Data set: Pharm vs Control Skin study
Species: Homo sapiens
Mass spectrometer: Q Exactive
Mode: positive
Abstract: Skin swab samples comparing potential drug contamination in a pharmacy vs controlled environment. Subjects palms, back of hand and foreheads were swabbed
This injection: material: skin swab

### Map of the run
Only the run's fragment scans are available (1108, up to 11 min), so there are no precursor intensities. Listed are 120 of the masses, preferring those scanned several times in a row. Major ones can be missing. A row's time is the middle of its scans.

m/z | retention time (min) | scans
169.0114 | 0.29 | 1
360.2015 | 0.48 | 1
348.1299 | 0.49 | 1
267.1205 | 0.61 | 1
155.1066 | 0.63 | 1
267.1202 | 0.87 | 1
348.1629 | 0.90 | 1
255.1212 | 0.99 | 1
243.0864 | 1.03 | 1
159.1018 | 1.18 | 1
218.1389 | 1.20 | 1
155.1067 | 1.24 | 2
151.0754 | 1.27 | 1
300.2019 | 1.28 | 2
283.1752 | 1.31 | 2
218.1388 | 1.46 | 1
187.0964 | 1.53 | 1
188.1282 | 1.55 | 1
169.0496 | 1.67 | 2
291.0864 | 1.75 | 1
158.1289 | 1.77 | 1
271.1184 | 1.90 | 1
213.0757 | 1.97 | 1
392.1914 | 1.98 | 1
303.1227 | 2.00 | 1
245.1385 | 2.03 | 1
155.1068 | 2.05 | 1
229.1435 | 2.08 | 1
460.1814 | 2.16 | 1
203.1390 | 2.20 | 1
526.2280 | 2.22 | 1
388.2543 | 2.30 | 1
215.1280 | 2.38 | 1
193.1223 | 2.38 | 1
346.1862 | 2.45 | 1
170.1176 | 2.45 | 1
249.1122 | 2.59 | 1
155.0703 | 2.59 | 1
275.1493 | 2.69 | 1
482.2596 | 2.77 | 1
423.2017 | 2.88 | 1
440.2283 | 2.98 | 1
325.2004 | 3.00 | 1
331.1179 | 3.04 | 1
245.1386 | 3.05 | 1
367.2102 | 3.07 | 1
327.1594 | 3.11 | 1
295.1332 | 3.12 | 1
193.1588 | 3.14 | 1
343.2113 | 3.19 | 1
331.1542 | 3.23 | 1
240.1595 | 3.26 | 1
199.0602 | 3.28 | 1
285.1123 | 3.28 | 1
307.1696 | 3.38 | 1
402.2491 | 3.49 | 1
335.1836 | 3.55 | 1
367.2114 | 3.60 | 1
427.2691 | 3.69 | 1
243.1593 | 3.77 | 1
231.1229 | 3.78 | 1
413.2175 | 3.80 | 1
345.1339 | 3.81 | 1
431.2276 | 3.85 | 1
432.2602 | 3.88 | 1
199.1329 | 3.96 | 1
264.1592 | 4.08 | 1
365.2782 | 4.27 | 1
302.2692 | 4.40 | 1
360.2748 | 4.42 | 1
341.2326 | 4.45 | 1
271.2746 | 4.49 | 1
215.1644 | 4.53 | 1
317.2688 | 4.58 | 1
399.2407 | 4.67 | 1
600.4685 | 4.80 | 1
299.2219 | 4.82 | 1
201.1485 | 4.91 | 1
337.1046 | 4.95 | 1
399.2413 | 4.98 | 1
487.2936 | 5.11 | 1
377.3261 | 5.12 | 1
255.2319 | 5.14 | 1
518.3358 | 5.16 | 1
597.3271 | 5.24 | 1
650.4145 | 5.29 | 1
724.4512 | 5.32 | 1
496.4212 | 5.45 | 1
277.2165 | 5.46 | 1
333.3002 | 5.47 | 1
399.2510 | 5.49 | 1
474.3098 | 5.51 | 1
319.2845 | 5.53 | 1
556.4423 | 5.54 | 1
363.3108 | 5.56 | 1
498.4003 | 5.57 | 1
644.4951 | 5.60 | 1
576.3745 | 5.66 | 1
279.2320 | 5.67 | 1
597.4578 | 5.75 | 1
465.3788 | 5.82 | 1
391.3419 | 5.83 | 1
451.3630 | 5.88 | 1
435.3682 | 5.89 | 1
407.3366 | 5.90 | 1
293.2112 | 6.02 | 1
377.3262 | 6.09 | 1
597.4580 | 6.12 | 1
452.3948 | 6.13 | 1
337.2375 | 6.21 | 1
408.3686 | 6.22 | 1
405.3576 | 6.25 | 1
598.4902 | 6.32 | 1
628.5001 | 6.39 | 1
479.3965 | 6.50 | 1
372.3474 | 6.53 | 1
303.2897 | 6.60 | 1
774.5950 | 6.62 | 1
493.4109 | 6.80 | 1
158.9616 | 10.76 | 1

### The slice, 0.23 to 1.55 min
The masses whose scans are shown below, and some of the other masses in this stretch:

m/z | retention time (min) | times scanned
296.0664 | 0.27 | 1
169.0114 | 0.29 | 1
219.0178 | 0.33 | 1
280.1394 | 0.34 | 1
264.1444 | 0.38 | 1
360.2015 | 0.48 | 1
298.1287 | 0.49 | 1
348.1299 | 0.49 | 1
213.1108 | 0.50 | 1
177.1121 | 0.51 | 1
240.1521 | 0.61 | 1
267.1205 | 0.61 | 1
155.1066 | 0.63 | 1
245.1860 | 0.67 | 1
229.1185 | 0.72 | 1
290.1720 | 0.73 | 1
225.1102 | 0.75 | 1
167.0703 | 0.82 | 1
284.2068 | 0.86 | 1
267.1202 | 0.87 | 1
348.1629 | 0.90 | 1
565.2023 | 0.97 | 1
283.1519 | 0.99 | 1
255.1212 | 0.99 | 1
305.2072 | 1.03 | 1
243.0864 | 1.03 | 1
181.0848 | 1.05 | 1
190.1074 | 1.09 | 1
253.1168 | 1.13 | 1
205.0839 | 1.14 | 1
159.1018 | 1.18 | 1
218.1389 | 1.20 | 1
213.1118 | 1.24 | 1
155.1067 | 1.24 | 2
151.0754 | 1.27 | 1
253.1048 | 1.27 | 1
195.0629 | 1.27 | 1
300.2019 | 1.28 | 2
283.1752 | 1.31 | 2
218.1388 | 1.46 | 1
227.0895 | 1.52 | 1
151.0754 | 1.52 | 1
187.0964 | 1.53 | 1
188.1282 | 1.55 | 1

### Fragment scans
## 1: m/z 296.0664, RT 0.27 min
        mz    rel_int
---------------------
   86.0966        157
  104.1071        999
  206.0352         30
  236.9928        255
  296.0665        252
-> C8H20NO6P, seen as [M+K]+; assigned to Glycero-3-phosphocholine, C[N+](C)(C)CCOP(=O)([O-])OCC(O)CO.
Structure candidates for C8H20NO6P [M+K]+, most likely first:
Glycero-3-phosphocholine, C[N+](C)(C)CCOP(=O)([O-])OCC(O)CO (0.95)
not listed (0.05)
Annotated peaks:
86.0966: C5H12N+
104.1071: C5H14NO+ choline
236.9928: C5H11KO6P+ (*CCOP(=O)([O-])OCC(O)CO)
296.0665: precursor

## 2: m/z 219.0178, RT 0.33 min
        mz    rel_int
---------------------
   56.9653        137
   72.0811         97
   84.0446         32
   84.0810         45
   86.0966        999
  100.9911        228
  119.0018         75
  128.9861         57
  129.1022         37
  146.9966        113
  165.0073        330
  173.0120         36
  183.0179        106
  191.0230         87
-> Neutral losses: C6H10O5 to 56.9653. Formula: undetermined. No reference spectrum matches.

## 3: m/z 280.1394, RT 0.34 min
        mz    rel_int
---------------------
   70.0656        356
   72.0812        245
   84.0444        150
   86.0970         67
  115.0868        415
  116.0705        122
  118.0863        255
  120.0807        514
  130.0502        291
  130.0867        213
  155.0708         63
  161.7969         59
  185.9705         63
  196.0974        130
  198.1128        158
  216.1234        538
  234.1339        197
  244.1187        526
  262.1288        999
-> C11H22NO7+; most likely C11H21NO7 as [M+H]+. No structure assigned.
Annotated peaks:
70.0656: C4H8N+
72.0812: C4H10N+
84.0444: C4H6NO+ loss of C7H16O6
86.0970: C5H12N+ loss of C6H10O7
116.0705: C5H10NO2+ loss of C6H12O5
118.0863: C5H12NO2+ loss of C6H10O5
120.0807: C8H10N+
130.0502: C5H8NO3+ loss of C6H14O4
130.0867: C6H12NO2+ loss of C5H10O5
155.0708: C8H11O3+
196.0974: C10H14NO3+
198.1128: C10H16NO3+
216.1234: C10H18NO4+ loss of CH2O2 + H2O
234.1339: C10H20NO5+ loss of CH2O2
244.1187: C11H18NO5+ loss of 2 H2O
262.1288: C11H20NO6+ loss of H2O

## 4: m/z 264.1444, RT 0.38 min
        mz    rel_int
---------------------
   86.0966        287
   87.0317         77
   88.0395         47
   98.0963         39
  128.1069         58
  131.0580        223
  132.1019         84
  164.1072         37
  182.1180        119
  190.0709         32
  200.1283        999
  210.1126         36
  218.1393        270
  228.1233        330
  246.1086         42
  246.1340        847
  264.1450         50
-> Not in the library, but it fragments like a known compound (CC(C)CC(NC(C=O)C(O)C(O)C(O)CO)C(=O)O) offset by -30.0106 = -CH2O. That gives C11H21NO6 ([M+H]+). The link is tentative.
Annotated peaks:
86.0966: C5H12N+ loss of C6H10O6
88.0395: C3H6NO2+ loss of C8H16O4
98.0963: C6H12N+ loss of C5H10O6
128.1069: C7H14NO+ loss of C4H8O5
132.1019: C6H14NO2+ loss of C5H8O4
164.1072: C10H14NO+
182.1180: C10H16NO2+
190.0709: C7H12NO5+ loss of C4H10O
200.1283: C10H18NO3+ loss of CH2O2 + H2O
210.1126: C11H16NO3+ loss of 3 H2O
218.1393: C10H20NO4+ loss of CH2O2
228.1233: C11H18NO4+ loss of 2 H2O
246.1340: C11H20NO5+ loss of H2O
264.1450: precursor

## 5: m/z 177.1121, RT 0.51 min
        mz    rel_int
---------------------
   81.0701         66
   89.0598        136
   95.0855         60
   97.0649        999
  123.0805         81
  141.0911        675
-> C8H17O4+; most likely C8H16O4 as [M+H]+. No structure assigned.
Structure candidates for C8H16O4 [M+H]+, most likely first:
CC(O)C1(O)CCC(O)OC1C (in silico) (0.08)
2,3-Dihydropyrenophorolic acid, CC(O)CCC(O)CCC(=O)O (0.04)
not listed (0.88)
Annotated peaks:
81.0701: C6H9+
89.0598: C4H9O2+ loss of C4H8O2
95.0855: C7H11+
97.0649: C6H9O+
123.0805: C8H11O+ loss of 3 H2O
141.0911: C8H13O2+ loss of 2 H2O

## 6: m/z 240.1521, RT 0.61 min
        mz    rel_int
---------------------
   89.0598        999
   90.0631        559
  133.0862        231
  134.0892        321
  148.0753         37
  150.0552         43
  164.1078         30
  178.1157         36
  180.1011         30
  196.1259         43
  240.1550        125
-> [M+H]+ of C10H22O6, probably pentaethylene glycol, OCCOCCOCCOCCOCCO. The selected precursor is its M+1 isotope peak.

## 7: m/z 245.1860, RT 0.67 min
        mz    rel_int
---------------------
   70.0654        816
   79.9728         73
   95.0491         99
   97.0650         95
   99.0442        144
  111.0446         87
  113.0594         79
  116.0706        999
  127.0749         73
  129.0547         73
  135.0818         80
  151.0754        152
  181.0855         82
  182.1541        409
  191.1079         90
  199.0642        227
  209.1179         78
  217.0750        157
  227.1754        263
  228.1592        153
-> C12H25N2O3+; most likely C12H24N2O3 as [M+H]+. No structure assigned. Class: Carboxylic acids and derivatives.
Annotated peaks:
70.0654: C4H8N+ loss of C8H17NO3
95.0491: C6H7O+
97.0650: C6H9O+ loss of C6H16N2O2
99.0442: C5H7O2+ loss of C7H18N2O
111.0446: C6H7O2+
113.0594: C6H9O2+ loss of C6H16N2O
116.0706: C5H10NO2+ loss of C7H15NO
127.0749: C7H11O2+ loss of C5H14N2O
129.0547: C6H9O3+ loss of C6H16N2
182.1541: C11H20NO+ loss of CH5NO2
227.1754: C12H23N2O2+ loss of H2O
228.1592: C12H22NO3+ loss of NH3

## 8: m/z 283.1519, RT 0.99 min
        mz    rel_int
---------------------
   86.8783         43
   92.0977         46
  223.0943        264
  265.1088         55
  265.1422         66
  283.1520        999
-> Tentative composition C13H24NaO5+.
Annotated peaks:
223.0943: C10H16NaO4+ loss of C3H8O
265.1422: C13H22NaO4+ loss of H2O
283.1520: precursor

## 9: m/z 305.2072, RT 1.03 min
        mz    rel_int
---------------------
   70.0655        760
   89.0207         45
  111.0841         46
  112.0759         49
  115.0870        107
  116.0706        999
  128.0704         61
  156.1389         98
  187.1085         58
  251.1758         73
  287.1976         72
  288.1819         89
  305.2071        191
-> C14H29N2O5+; most likely C14H28N2O5 as [M+H]+. No structure assigned.
Structure candidates for C14H28N2O5 [M+H]+, most likely first:
CC(O)CCCCC(O)CC(=O)NC(CCCN)C(=O)O (in silico) (0.08)
NCCCC(NC(=O)CC(O)CCCCCCO)C(=O)O (in silico) (0.08)
CCCCCC(O)C(O)CC(=O)NC(CCCN)C(=O)O (in silico) (0.03)
not listed (0.81)
Annotated peaks:
70.0655: C4H8N+
112.0759: C6H10NO+ loss of C8H19NO4
115.0870: C5H11N2O+ loss of C9H18O4
116.0706: C5H10NO2+ loss of C9H19NO3
128.0704: C6H10NO2+ loss of C8H19NO3
156.1389: C9H18NO+ loss of C5H11NO4
187.1085: C8H15N2O3+ loss of C6H14O2
251.1758: C14H23N2O2+ loss of 3 H2O
287.1976: C14H27N2O4+ loss of H2O
305.2071: precursor

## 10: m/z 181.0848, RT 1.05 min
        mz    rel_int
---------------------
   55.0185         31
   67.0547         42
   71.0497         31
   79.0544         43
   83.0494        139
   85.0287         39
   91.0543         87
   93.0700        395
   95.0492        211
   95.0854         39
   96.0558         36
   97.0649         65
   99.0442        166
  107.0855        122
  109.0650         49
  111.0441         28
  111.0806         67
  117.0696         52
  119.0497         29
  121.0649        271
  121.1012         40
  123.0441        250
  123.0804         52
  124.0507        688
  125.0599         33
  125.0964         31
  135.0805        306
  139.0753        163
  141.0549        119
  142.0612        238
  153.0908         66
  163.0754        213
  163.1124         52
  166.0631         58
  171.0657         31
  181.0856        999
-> Tentative composition C10H13O3+.
Annotated peaks:
55.0185: C3H3O+ loss of C7H10O2
67.0547: C5H7+ loss of C5H6O3
71.0497: C4H7O+ loss of C6H6O2
79.0544: C6H7+ loss of C4H6O3
83.0494: C5H7O+ loss of C5H6O2
85.0287: C4H5O2+ loss of C6H8O
91.0543: C7H7+ loss of C3H6O3
93.0700: C7H9+ loss of C3H4O3
95.0492: C6H7O+ loss of C4H6O2
95.0854: C7H11+ loss of C3H2O3
97.0649: C6H9O+ loss of C4H4O2
99.0442: C5H7O2+ loss of C5H6O
107.0855: C8H11+ loss of C2H2O3
109.0650: C7H9O+ loss of C3H4O2
111.0441: C6H7O2+ loss of C4H6O
111.0806: C7H11O+ loss of C3H2O2
117.0696: C9H9+ loss of CH2O2 + H2O
119.0497: C8H7O+ loss of C2H6O2
121.0649: C8H9O+ loss of C2H4O2
123.0441: C7H7O2+ loss of C3H6O
123.0804: C8H11O+ loss of C2H2O2
125.0599: C7H9O2+ loss of C3H4O
125.0964: C8H13O+ loss of C2O2
135.0805: C9H11O+ loss of CH2O2
139.0753: C8H11O2+ loss of C2H2O
141.0549: C7H9O3+ loss of C3H4
153.0908: C9H13O2+ loss of CO
163.0754: C10H11O2+ loss of H2O
181.0856: precursor

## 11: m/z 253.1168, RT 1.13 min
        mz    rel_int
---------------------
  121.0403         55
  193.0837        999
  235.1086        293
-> Tentative composition C10H18N2NaO4+. This scan alone may not settle the call.
Annotated peaks:
121.0403: C6H5N2O+
193.0837: C9H14NaO3+ loss of CH4N2O

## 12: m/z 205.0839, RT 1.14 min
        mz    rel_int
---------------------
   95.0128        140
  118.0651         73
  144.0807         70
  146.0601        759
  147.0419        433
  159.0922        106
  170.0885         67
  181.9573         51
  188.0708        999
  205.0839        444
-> Tentative composition C10H14NaO3+. This ion alone may not settle the call. Much of the strong signal is not assigned to this ion.

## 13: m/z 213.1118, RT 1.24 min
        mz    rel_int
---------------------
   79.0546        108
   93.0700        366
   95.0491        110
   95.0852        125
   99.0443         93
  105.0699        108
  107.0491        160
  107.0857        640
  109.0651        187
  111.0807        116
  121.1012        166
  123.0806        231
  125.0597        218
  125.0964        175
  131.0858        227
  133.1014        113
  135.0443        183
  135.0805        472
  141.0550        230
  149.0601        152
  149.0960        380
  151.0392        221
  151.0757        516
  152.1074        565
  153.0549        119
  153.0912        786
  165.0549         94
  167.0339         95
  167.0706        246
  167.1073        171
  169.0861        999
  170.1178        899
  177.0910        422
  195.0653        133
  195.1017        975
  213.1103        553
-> Neutral losses: H2O to 195.1017, 2 H2O to 177.0910, C2H4O2 to 153.0912, CH2O2 + H2O to 149.0960. By mass alone: 169.0861 C9H13O3+, 167.1073 C10H15O2+, 167.0706 C9H11O3+, 153.0912 C9H13O2+, 153.0549 C8H9O3+, 152.1074 C9H14NO+, 151.0757 C9H11O2+, 149.0960 C10H13O+, 141.0550 C7H9O3+, 135.0805 C9H11O+, 133.1014 C10H13+, 125.0964 C8H13O+, 125.0597 C7H9O2+, 123.0806 C8H11O+, 121.1012 C9H13+, 111.0807 C7H11O+, 109.0651 C7H9O+, 107.0857 C8H11+, 107.0491 C7H7O+, 105.0699 C8H9+, 99.0443 C5H7O2+, 95.0852 C7H11+, 95.0491 C6H7O+, 93.0700 C7H9+, 79.0546 C6H7+. Formula: undetermined. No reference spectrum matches.

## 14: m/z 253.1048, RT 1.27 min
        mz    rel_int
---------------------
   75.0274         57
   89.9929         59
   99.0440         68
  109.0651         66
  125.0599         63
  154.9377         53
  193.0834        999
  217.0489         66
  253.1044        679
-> Tentative composition C11H18NaO5+.
Annotated peaks:
99.0440: C5H7O2+ loss of C6H11NaO3
109.0651: C7H9O+ loss of C4H9NaO4
125.0599: C7H9O2+ loss of C4H9NaO3
193.0834: C9H14NaO3+ loss of C2H4O2
253.1044: precursor

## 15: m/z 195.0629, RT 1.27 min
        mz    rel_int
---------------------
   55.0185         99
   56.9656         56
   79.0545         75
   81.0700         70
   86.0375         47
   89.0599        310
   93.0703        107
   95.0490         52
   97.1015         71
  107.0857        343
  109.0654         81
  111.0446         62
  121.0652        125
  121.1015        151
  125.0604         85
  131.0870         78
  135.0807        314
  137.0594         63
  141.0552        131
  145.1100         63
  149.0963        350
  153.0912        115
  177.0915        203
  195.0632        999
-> Tentative composition C8H12NaO4+.
Annotated peaks:
55.0185: C3H3O+ loss of C5H9NaO3
79.0545: C6H7+ loss of C2H5NaO4
81.0700: C6H9+ loss of C2H3NaO4
89.0599: C4H9O2+ loss of C4H3NaO2
93.0703: C7H9+ loss of CH3NaO4
95.0490: C6H7O+ loss of C2H5NaO3
109.0654: C7H9O+ loss of CH3NaO3
111.0446: C6H7O2+ loss of C2H5NaO2
121.0652: C8H9O+
125.0604: C7H9O2+ loss of CH3NaO2
137.0594: C8H9O2+
141.0552: C7H9O3+ loss of CH3NaO
195.0632: precursor

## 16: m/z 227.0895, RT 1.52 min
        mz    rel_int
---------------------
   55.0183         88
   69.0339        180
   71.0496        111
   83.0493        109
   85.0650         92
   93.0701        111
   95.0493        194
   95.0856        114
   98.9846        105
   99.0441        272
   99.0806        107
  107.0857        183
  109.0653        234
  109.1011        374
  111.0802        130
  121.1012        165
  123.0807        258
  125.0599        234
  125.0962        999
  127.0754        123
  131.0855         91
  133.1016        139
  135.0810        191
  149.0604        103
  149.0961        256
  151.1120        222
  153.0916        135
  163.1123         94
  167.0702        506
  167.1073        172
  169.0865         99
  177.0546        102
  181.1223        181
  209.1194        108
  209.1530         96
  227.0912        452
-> Tentative composition C9H16NaO5+. This ion alone may not settle the call.
Annotated peaks:
55.0183: C3H3O+ loss of C6H13NaO4
69.0339: C4H5O+ loss of C5H11NaO4
71.0496: C4H7O+ loss of C5H9NaO4
83.0493: C5H7O+ loss of C4H9NaO4
85.0650: C5H9O+ loss of C4H7NaO4
93.0701: C7H9+
95.0493: C6H7O+
95.0856: C7H11+ loss of C2H5NaO5
99.0441: C5H7O2+ loss of C4H9NaO3
99.0806: C6H11O+ loss of C3H5NaO4
107.0857: C8H11+
109.0653: C7H9O+
109.1011: C8H13+ loss of CH3NaO5
111.0802: C7H11O+ loss of C2H5NaO4
123.0807: C8H11O+
125.0599: C7H9O2+
125.0962: C8H13O+ loss of CH3NaO4
127.0754: C7H11O2+ loss of C2H5NaO3
135.0810: C9H11O+
149.0604: C9H9O2+
153.0916: C9H13O2+
167.0702: C9H11O3+
169.0865: C9H13O3+
227.0912: precursor

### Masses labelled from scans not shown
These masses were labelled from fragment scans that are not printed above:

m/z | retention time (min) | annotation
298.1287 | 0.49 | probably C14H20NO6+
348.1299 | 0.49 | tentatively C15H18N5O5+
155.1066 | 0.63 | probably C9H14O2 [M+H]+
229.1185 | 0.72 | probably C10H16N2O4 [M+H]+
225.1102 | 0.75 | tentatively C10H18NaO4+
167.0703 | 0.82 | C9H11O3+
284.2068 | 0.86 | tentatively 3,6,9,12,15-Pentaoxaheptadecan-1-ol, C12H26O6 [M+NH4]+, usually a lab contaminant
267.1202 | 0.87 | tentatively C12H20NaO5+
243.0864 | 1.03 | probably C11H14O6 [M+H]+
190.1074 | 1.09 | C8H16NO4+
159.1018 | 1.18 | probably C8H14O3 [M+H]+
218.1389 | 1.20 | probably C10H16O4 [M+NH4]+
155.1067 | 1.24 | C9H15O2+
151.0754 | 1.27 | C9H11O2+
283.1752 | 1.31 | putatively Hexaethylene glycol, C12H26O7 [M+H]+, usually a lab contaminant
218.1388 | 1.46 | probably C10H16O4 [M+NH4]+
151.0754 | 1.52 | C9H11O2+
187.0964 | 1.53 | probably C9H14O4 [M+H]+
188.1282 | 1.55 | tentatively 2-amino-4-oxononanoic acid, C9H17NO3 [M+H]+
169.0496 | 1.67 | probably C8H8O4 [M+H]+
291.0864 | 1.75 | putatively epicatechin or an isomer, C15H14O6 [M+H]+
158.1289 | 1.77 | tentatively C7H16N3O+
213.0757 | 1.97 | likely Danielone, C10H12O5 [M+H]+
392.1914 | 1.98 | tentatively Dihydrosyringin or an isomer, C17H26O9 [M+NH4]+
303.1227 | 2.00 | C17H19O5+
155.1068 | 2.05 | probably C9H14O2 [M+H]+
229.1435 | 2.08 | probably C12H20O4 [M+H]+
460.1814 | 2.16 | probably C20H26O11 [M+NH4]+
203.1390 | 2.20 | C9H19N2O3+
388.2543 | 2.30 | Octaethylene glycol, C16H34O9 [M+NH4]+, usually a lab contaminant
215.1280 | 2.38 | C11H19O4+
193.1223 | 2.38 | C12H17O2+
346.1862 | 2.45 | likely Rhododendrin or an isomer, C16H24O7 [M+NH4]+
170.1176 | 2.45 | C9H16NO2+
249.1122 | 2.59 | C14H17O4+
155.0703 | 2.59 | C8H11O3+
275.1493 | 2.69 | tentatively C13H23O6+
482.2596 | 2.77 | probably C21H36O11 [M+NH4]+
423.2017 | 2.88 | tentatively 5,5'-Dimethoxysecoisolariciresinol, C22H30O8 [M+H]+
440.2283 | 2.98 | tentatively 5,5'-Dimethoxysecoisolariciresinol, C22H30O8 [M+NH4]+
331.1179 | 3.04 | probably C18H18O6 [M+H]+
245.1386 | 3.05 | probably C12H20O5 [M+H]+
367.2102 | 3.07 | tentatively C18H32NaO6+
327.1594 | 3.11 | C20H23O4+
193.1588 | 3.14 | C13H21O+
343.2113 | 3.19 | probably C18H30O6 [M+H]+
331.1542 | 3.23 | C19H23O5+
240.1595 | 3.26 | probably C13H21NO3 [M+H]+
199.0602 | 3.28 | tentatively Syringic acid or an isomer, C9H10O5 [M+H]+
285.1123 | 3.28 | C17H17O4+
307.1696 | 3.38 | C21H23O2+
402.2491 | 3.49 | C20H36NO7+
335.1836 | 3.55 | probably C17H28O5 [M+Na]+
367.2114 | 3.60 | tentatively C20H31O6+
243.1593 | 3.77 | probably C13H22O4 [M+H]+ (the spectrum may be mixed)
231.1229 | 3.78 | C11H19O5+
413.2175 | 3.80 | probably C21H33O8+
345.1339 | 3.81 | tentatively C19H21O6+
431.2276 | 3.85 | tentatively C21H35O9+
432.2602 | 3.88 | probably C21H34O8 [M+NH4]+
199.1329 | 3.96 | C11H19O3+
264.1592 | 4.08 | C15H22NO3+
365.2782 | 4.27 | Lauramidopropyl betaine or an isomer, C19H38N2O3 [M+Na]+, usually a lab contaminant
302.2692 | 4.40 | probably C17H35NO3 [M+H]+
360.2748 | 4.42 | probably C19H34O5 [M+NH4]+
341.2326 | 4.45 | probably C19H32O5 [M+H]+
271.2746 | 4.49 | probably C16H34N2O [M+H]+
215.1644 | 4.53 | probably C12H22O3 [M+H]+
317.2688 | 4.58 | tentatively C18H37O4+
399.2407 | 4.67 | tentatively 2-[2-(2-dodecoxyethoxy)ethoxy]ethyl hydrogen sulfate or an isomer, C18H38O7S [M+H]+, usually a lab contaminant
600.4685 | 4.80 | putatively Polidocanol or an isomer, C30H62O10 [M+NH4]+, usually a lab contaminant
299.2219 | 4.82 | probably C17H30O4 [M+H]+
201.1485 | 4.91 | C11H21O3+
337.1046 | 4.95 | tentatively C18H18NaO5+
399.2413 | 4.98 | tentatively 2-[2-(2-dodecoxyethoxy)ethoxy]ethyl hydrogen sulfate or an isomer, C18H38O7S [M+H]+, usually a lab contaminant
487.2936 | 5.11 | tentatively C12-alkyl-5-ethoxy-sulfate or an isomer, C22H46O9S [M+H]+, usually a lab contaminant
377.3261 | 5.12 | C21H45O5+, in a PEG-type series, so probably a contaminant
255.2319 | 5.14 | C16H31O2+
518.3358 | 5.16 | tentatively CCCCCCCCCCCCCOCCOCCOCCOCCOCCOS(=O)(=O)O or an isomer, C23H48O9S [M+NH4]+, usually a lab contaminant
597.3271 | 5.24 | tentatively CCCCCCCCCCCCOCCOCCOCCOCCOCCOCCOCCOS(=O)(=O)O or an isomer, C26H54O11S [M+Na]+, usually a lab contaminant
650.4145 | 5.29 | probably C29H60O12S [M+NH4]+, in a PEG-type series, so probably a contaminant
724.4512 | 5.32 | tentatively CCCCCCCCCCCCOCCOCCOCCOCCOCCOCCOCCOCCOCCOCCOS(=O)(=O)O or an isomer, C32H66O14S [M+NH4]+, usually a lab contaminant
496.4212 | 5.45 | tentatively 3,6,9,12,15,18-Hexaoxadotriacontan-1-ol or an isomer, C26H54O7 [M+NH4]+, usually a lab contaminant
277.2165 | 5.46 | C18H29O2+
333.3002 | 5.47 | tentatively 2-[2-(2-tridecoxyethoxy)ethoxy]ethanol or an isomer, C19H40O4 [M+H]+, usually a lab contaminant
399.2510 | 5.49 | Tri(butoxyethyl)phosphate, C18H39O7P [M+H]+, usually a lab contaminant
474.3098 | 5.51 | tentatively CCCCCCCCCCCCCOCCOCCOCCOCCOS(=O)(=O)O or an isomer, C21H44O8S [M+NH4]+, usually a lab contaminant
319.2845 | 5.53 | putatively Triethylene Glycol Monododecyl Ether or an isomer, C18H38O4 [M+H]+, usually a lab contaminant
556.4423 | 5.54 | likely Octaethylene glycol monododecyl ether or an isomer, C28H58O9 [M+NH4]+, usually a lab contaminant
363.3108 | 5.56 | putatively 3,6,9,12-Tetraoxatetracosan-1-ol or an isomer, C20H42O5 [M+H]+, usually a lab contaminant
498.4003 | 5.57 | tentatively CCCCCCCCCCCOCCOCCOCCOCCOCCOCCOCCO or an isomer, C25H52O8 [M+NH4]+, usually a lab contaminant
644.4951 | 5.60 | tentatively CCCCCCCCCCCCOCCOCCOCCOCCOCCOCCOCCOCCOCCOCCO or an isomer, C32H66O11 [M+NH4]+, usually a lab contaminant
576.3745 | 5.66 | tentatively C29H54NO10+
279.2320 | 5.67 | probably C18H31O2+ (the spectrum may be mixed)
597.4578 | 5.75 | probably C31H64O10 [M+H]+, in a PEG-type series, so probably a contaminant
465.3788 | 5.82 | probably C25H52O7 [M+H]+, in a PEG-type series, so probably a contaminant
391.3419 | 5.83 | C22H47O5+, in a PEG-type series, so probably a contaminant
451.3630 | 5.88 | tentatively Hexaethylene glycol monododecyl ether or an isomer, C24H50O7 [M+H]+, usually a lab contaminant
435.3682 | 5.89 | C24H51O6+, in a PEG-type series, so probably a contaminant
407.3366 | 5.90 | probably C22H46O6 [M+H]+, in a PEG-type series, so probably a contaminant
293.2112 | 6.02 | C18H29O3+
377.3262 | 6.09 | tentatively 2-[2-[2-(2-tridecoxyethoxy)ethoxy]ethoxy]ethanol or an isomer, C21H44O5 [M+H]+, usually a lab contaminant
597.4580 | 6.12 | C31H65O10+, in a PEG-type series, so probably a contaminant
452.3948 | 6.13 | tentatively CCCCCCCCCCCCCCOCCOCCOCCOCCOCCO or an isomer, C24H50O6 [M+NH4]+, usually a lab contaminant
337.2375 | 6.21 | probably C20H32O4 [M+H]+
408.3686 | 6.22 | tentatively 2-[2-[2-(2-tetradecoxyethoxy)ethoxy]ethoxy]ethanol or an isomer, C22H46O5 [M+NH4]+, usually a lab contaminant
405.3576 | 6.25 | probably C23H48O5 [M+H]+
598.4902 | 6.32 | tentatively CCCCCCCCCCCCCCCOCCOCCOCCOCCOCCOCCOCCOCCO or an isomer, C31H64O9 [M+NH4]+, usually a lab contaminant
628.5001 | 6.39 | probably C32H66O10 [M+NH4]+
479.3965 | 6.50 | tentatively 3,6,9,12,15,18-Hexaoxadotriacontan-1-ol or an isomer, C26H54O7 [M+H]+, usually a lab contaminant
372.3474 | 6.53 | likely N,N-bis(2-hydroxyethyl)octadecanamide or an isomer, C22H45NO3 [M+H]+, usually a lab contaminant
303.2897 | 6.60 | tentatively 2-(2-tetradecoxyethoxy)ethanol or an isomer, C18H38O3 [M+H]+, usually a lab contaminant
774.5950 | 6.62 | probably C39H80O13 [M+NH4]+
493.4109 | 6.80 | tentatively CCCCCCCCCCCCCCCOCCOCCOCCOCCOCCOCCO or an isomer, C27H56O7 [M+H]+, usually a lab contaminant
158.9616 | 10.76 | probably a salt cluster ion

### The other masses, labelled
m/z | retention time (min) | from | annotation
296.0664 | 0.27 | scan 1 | Glycero-3-phosphocholine, C8H20NO6P [M+K]+
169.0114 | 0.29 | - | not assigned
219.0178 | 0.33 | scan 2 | not assigned
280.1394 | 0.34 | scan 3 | probably C11H21NO7 [M+H]+
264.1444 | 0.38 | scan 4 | probably C11H21NO6 [M+H]+
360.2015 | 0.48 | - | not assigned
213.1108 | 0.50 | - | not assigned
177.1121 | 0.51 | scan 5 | probably C8H16O4 [M+H]+
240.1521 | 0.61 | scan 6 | perhaps an isotope peak of C10H23O6+
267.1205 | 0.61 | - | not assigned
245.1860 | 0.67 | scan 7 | probably C12H24N2O3 [M+H]+
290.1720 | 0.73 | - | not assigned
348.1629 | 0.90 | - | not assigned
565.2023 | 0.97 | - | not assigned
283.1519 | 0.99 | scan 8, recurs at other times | tentatively C13H24NaO5+ (perhaps background, or a peak's tail)
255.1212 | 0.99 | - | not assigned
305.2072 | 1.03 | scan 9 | probably C14H28N2O5 [M+H]+
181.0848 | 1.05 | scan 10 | tentatively C10H13O3+
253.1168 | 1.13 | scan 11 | tentatively C10H18N2NaO4+
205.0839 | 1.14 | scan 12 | tentatively C10H14NaO3+ (the spectrum may be mixed)
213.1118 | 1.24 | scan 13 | not assigned
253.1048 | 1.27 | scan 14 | tentatively C11H18NaO5+
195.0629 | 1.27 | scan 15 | tentatively C8H12NaO4+
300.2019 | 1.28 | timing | probably [M+NH4]+ of the molecule that gives 283.1752 (putatively Hexaethylene glycol), usually a lab contaminant
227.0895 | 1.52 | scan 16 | tentatively C9H16NaO5+
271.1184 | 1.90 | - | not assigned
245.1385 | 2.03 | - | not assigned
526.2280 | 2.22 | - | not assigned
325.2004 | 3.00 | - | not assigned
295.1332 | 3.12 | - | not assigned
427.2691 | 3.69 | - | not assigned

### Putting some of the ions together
- At 1.31 min, 2 masses probably come from one molecule, putatively Hexaethylene glycol (C12H26O7), usually a lab contaminant: 283.1752 [M+H]+ and 300.2019 [M+NH4]+.